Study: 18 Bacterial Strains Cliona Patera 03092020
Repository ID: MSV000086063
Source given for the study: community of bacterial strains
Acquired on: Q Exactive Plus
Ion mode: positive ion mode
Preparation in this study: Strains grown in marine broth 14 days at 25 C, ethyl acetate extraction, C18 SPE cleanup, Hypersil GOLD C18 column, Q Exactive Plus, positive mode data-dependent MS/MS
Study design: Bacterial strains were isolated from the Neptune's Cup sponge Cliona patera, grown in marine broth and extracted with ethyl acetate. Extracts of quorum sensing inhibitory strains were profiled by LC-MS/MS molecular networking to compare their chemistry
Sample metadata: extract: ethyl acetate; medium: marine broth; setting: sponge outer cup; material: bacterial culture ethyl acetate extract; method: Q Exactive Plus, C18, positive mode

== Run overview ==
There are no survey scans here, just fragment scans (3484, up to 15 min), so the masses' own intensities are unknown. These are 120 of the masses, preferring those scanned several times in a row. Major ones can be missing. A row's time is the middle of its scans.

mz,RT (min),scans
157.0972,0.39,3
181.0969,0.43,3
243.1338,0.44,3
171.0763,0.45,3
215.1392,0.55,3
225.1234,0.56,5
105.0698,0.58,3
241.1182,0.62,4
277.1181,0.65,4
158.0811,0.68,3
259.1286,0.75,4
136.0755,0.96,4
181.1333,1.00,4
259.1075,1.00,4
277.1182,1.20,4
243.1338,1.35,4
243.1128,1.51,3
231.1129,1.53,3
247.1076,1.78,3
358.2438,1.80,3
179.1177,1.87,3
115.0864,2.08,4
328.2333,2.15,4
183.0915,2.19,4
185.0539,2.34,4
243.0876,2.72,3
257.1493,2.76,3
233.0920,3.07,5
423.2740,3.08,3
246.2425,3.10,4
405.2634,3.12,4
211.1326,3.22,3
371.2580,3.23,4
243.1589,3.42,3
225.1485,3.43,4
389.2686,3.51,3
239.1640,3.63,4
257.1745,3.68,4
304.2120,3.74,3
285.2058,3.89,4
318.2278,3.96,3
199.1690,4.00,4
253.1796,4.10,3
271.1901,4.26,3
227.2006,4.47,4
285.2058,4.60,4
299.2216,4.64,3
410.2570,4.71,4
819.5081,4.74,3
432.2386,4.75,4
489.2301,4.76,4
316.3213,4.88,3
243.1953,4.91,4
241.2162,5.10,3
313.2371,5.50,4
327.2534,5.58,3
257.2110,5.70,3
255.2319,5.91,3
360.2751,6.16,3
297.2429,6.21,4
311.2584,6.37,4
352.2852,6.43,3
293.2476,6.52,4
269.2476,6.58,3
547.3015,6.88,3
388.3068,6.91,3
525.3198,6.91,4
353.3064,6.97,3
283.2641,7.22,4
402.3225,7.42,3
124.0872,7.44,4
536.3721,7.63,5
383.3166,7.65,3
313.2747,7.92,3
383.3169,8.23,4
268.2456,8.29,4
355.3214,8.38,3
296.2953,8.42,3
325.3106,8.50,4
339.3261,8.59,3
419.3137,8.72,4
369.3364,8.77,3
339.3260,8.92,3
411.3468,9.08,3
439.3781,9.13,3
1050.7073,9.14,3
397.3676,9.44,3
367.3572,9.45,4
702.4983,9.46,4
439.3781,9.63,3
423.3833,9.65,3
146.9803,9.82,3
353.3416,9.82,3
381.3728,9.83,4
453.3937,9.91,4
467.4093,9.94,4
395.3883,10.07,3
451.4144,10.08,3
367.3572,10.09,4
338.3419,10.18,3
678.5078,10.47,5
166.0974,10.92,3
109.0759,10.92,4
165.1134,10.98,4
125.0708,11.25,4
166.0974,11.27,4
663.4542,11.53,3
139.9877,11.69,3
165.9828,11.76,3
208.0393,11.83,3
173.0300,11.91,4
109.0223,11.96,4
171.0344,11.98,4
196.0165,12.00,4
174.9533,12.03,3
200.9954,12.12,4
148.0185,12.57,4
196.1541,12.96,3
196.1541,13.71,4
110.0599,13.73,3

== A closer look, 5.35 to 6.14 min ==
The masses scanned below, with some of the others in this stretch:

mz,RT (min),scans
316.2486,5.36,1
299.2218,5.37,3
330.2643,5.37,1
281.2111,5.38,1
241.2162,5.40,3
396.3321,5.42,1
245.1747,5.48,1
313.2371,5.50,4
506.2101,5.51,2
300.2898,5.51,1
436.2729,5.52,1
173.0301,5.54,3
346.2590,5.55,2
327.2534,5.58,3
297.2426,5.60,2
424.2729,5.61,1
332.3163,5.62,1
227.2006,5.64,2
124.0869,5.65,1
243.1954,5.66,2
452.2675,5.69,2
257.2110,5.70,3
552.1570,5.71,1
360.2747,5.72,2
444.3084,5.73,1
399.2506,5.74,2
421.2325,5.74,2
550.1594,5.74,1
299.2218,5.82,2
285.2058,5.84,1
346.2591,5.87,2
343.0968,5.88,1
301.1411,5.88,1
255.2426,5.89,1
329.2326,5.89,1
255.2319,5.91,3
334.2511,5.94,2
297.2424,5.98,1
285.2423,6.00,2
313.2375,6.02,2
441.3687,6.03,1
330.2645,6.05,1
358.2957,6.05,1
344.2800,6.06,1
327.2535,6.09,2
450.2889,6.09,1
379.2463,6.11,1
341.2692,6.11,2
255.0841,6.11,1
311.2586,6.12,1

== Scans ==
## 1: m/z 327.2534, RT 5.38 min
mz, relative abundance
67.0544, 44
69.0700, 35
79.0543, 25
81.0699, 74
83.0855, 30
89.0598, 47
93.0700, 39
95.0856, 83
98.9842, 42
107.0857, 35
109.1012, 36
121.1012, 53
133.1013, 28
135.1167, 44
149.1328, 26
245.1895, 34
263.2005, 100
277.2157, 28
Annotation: Ion formula C19H35O4+; adduct and structure open. Confidence 0.99.
Chance of each structure for C19H34O4 [M+H]+:
  dimethyl heptadec-2-enedioate, COC(=O)C=CCCCCCCCCCCCCCC(=O)OC, p=0.34
  Avocadyne Acetate, C#CCCCCCCCCCCCC(O)CC(O)COC(C)=O, p=0.10
  other, p=0.56

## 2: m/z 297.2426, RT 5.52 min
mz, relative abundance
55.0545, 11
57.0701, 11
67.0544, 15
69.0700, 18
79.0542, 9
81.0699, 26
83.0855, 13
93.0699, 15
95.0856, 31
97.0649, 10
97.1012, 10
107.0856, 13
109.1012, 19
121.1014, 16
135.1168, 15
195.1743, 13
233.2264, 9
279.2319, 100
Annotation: Assigned ions: 279.2319 C18H31O2+, 95.0856 C7H11+. Ion formula C18H33O3+; adduct and structure open. Confidence 1.00.

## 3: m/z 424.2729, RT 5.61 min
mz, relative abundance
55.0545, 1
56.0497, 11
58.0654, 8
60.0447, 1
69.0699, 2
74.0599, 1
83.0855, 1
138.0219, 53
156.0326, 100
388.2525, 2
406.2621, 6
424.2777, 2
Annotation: Ranked ion formulas (unconfirmed): C20H42NO6S+, score 0.54; C22H39N3O3P+, score 0.18. Top candidate: [M+H]+ of C20H41NO6S. Under C20H42NO6S+: peaks explained: 156.0326 C3H10NO4S+, 138.0219 C3H8NO3S+, 56.0497 C3H6N+. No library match.

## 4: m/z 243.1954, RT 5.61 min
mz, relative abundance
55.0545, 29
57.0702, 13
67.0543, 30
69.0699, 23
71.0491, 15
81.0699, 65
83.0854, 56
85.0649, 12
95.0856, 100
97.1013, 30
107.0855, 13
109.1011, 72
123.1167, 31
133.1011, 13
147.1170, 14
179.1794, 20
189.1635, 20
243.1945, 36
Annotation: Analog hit: FA 18:2;O | [M+H]+ | delta -54.0470 | -C4H6. Formula C14H26O3, [M+H]+. Treat the relationship as a lead only.

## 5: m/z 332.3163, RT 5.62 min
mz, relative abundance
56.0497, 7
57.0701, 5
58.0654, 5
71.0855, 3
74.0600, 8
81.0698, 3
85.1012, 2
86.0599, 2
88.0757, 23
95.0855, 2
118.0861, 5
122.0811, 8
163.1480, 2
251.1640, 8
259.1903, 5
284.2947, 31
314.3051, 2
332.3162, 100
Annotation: Ion formula C19H42NO3+; adduct and structure open. Confidence 0.97. Likely class: Organonitrogen compounds.
Chance of each structure for C19H42NO3 [M]+:
  CCCCCCCCCCCCCCC[N+](O)(CCO)CCO (in silico), p=0.14
  other, p=0.86

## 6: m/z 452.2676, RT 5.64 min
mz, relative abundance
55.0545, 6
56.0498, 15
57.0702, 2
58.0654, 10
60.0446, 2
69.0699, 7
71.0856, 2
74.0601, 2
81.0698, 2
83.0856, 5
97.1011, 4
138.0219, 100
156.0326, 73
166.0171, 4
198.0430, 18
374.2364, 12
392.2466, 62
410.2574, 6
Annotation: Neutral losses: C2H4O2 to 392.2466. Low-mass fragments fit 83.0856 C6H11+, 69.0699 C5H9+, 58.0654 C3H8N+, 56.0498 C3H6N+, 55.0545 C4H7+. Ranked ion formulas (unconfirmed): C21H42NO7S+, score 0.80. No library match.

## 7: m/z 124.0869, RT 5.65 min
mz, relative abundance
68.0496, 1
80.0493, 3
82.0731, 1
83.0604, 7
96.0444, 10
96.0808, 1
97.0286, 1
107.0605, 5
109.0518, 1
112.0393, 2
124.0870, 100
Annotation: Neutral losses: NH3 to 107.0605. Ion formula C6H10N3+; adduct and structure open. Confidence 1.00. Likely class: Diazines.

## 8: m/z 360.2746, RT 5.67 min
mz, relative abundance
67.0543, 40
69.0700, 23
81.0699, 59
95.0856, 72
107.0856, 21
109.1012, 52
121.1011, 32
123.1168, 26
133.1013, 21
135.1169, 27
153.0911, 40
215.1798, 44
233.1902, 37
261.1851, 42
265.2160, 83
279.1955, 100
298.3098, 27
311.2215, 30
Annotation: Ion C19H38NO5+, likely [M+NH4]+ of C19H34O5; structure open. Confidence 0.96.

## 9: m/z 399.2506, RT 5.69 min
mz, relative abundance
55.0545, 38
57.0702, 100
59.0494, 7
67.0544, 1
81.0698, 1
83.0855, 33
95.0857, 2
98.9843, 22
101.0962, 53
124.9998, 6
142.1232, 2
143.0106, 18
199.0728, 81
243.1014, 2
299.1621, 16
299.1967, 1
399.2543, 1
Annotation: Fragments: 199.0728 C6H16O5P+, 101.0962 C6H13O+, 98.9843 H4O4P+, 83.0855 C6H11+, 57.0702 C4H9+, 55.0545 C4H7+. Neutral formula C18H39O7P ([M+H]+); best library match Tri(butoxyethyl)phosphate, SMILES CCCCOCCOP(=O)(OCCOCCCC)OCCOCCCC. Class: Organic acids and derivatives / Organic phosphoric acids and derivatives.

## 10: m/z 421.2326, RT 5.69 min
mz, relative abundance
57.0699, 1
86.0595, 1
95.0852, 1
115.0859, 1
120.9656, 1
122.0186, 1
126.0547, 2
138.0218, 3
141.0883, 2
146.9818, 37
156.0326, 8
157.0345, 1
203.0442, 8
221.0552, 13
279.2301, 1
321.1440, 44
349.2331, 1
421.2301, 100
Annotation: Appears at about the same time as scan 9, and together they fit one molecule, C18H39O7P, as [M+H]+ there and [M+Na]+ here. The ion is then C18H39NaO7P+.
Chance of each structure for C18H39O7P [M+Na]+:
  Tri(butoxyethyl)phosphate, CCCCOCCOP(=O)(OCCOCCCC)OCCOCCCC, p=0.17
  other, p=0.83

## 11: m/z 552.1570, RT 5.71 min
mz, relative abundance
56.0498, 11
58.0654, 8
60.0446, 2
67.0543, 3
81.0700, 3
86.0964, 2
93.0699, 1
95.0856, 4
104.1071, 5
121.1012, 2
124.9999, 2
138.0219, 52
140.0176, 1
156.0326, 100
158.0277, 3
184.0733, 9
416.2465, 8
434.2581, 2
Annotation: Low-mass fragments fit 104.1071 C5H14NO+, 58.0654 C3H8N+, 56.0498 C3H6N+. No confident formula. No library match.

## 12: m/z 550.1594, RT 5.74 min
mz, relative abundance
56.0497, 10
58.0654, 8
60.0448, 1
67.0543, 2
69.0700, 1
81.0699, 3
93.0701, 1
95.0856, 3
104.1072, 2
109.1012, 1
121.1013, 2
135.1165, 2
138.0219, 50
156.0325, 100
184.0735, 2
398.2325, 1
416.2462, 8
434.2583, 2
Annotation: The ion is best explained as C22H32NO13S+.

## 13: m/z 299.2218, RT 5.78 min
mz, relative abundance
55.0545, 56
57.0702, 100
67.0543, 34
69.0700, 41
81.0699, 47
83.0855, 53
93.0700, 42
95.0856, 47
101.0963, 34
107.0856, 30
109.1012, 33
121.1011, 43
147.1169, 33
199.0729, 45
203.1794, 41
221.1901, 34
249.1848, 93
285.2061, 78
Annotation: Ion C17H31O4+, likely [M+H]+ of C17H30O4; structure open. Confidence 0.87.

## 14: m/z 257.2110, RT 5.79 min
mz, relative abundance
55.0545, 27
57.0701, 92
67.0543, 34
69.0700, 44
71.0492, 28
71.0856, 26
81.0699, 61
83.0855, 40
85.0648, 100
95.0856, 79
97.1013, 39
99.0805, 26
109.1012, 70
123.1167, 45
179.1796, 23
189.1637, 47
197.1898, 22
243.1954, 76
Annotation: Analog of FA 16:1; mass difference +1.9793, +O -CH2. Likely C15H28O3, observed as [M+H]+. The link is tentative.

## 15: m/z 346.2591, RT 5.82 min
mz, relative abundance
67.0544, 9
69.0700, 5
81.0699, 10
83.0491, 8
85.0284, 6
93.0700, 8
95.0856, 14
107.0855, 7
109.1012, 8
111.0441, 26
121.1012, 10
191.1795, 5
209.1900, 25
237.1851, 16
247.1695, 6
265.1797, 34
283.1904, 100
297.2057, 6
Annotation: Fragment formulas: 283.1904 C16H27O4+, 265.1797 C16H25O3+, 209.1900 C14H25O+, 111.0441 C6H7O2+. Ion C18H36NO5+, likely [M+NH4]+ of C18H32O5; structure open. Confidence 0.98.

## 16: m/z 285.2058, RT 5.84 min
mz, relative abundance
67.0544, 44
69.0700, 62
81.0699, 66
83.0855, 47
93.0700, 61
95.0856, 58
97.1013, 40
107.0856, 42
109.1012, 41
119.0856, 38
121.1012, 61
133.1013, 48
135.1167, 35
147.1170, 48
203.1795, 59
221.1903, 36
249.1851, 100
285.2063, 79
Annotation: Assigned product ions: 249.1851 C16H25O2+, 81.0699 C6H9+, 69.0700 C5H9+. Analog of Nephromopsic acid (CCCCCCCCCCCCCC1OC(=O)C(C)C1C(=O)O); mass difference -42.0470, -C3H6. That gives C16H28O4 ([M+H]+). Suggests C3H6 fewer (shorter chain). The formula is firmer than the structure.

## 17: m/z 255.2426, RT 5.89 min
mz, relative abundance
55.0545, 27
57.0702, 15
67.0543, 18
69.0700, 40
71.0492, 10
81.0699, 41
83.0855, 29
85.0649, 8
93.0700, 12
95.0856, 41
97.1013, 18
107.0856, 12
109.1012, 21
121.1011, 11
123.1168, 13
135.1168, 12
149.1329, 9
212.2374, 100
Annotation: Neutral losses: HNCO to 212.2374. Tentative composition C15H31N2O+. Confidence 0.76.

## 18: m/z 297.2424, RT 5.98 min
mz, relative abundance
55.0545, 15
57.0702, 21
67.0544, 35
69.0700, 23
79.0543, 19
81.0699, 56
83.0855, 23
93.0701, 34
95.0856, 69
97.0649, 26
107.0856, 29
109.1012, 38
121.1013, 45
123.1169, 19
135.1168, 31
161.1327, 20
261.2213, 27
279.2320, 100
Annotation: Peaks explained: 279.2320 C18H31O2+, 95.0856 C7H11+. Ion formula C18H33O3+; adduct and structure open. Confidence 1.00.

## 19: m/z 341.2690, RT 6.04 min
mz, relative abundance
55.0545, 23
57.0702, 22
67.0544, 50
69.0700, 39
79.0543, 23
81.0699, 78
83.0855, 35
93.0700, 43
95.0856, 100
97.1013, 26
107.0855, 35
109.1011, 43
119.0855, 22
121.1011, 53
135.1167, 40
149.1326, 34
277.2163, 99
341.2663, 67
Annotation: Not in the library, but it fragments like MG 18:3 offset by -12.0000 = -C. Formula C20H36O4, [M+H]+. The scaffold is a hypothesis.

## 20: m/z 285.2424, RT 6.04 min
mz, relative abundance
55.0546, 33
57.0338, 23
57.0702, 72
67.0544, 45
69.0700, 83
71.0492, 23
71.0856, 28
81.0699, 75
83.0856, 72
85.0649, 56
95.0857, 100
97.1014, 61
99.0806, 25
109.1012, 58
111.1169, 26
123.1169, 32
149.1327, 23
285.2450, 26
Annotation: Assigned product ions: 97.1014 C7H13+, 95.0857 C7H11+, 83.0856 C6H11+, 81.0699 C6H9+, 69.0700 C5H9+, 57.0702 C4H9+. Ion formula C17H33O3+; adduct and structure open. Confidence 1.00.

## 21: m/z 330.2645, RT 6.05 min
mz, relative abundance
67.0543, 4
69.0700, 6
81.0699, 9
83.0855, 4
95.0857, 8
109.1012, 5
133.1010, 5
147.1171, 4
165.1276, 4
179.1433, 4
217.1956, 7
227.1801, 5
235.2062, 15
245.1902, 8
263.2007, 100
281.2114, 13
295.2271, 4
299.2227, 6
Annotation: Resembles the [M+NH4]+ spectrum of Nephrosteranic acid (CCCCCCCCCCCC1OC(=O)C(C)C1C(=O)O, m/z 316.2482); the precursor differs by +CH2. Formula C18H32O4, [M+NH4]+. The formula is firmer than the structure.

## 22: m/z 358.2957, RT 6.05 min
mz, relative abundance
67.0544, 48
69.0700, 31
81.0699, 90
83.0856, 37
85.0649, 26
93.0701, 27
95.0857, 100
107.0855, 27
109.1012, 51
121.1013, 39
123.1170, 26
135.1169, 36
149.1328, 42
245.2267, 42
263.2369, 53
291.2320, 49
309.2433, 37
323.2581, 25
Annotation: Appears at about the same time as scan 19, and the two masses fit one molecule, C20H36O4, as [M+H]+ there and [M+NH4]+ here. The ion is then C20H40NO4+.

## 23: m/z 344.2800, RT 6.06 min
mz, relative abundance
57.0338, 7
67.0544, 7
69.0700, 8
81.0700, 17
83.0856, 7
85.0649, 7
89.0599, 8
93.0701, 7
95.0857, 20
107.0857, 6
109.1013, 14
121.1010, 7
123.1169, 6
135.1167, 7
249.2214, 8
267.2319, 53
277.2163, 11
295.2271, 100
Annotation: Fragments: 295.2271 C18H31O3+, 267.2319 C17H31O2+, 95.0857 C7H11+, 81.0700 C6H9+. Ion formula C19H38NO4+; adduct and structure open. Confidence 1.00. Likely class: Fatty Acyls.

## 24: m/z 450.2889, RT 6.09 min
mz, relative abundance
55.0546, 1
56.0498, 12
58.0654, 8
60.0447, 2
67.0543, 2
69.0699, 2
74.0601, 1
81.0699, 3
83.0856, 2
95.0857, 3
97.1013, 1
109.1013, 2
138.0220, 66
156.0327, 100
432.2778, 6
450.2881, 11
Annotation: Tentative composition C22H44NO6S+. Confidence 0.78.
Chance of each structure for C22H43NO6S [M+H]+:
  2-(octadecanoylamino)-4-sulfobutanoic acid, CCCCCCCCCCCCCCCCCC(=O)NC(CCS(=O)(=O)O)C(=O)O, p=0.29
  other, p=0.71

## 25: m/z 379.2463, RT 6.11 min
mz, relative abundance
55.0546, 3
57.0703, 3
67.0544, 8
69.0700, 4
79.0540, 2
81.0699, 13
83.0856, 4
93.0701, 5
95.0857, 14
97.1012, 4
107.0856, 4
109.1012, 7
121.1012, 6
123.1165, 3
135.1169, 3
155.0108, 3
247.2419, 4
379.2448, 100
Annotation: Tentative composition C20H36NaO5+.

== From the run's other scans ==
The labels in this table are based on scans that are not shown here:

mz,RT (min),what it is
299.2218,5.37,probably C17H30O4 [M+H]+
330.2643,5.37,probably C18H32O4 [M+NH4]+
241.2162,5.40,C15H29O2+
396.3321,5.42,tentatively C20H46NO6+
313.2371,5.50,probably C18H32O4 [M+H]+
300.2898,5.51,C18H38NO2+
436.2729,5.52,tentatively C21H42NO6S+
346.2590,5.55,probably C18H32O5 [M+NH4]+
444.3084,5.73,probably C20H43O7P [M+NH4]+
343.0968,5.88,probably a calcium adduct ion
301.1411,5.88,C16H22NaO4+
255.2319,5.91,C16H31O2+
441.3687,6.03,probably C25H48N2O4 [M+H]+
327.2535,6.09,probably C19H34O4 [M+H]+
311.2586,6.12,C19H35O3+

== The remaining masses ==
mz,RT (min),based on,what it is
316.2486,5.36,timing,probably [M+NH4]+ of the molecule that gives 299.2218 (C17H30O4)
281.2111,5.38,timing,probably [M+H-H2O]+ of the molecule that gives 299.2218 (C17H30O4)
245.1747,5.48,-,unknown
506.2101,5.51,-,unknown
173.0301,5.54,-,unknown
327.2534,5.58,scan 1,C19H35O4+
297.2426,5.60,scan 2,C18H33O3+
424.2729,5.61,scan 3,unknown
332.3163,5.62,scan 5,C19H42NO3+
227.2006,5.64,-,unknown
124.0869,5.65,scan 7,C6H10N3+
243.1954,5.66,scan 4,probably C14H26O3 [M+H]+
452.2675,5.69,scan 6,unknown
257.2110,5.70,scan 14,probably C15H28O3 [M+H]+
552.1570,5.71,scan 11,unknown
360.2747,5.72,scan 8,probably C19H34O5 [M+NH4]+
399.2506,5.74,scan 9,"putatively Tri(butoxyethyl)phosphate, C18H39O7P [M+H]+, usually a lab contaminant"
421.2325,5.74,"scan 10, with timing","probably [M+Na]+ of the molecule that gives 399.2506 (putatively Tri(butoxyethyl)phosphate), usually a lab contaminant"
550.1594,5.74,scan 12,C22H32NO13S+
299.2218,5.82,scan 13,probably C17H30O4 [M+H]+
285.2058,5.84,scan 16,probably C16H28O4 [M+H]+
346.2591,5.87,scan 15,probably C18H32O5 [M+NH4]+
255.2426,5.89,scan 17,tentatively C15H31N2O+
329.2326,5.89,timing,probably [M+H]+ of the molecule that gives 346.2591 (C18H32O5)
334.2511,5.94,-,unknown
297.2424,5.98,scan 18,C18H33O3+
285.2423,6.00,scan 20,C17H33O3+
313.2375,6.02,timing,probably [M+H]+ of the molecule that gives 330.2645 (C18H32O4)
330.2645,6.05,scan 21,probably C18H32O4 [M+NH4]+
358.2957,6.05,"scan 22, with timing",probably [M+NH4]+ of the molecule that gives 341.2692 (C20H36O4)
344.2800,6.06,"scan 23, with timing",probably [M+NH4]+ of the molecule that gives 327.2535 (C19H34O4)
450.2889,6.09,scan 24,tentatively C22H44NO6S+
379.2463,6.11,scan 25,tentatively C20H36NaO5+
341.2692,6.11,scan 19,probably C20H36O4 [M+H]+
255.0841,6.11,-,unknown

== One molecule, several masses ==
- At 5.37 min, 3 masses probably come from one molecule, C17H30O4: 299.2218 [M+H]+, 316.2486 [M+NH4]+ and 281.2111 [M+H-H2O]+.
- At 5.74 min, 2 masses probably come from one molecule, putatively Tri(butoxyethyl)phosphate (C18H39O7P), usually a lab contaminant: 399.2506 [M+H]+ and 421.2325 [M+Na]+.
- At 5.87 min, 2 masses probably come from one molecule, C18H32O5: 346.2591 [M+NH4]+ and 329.2326 [M+H]+.
- At 6.05 min, 2 masses probably come from one molecule, C18H32O4: 330.2645 [M+NH4]+ and 313.2375 [M+H]+.
- At 6.09 min, 2 masses probably come from one molecule, C19H34O4: 327.2535 [M+H]+ and 344.2800 [M+NH4]+.
- At 6.11 min, 2 masses probably come from one molecule, C20H36O4: 341.2692 [M+H]+ and 358.2957 [M+NH4]+.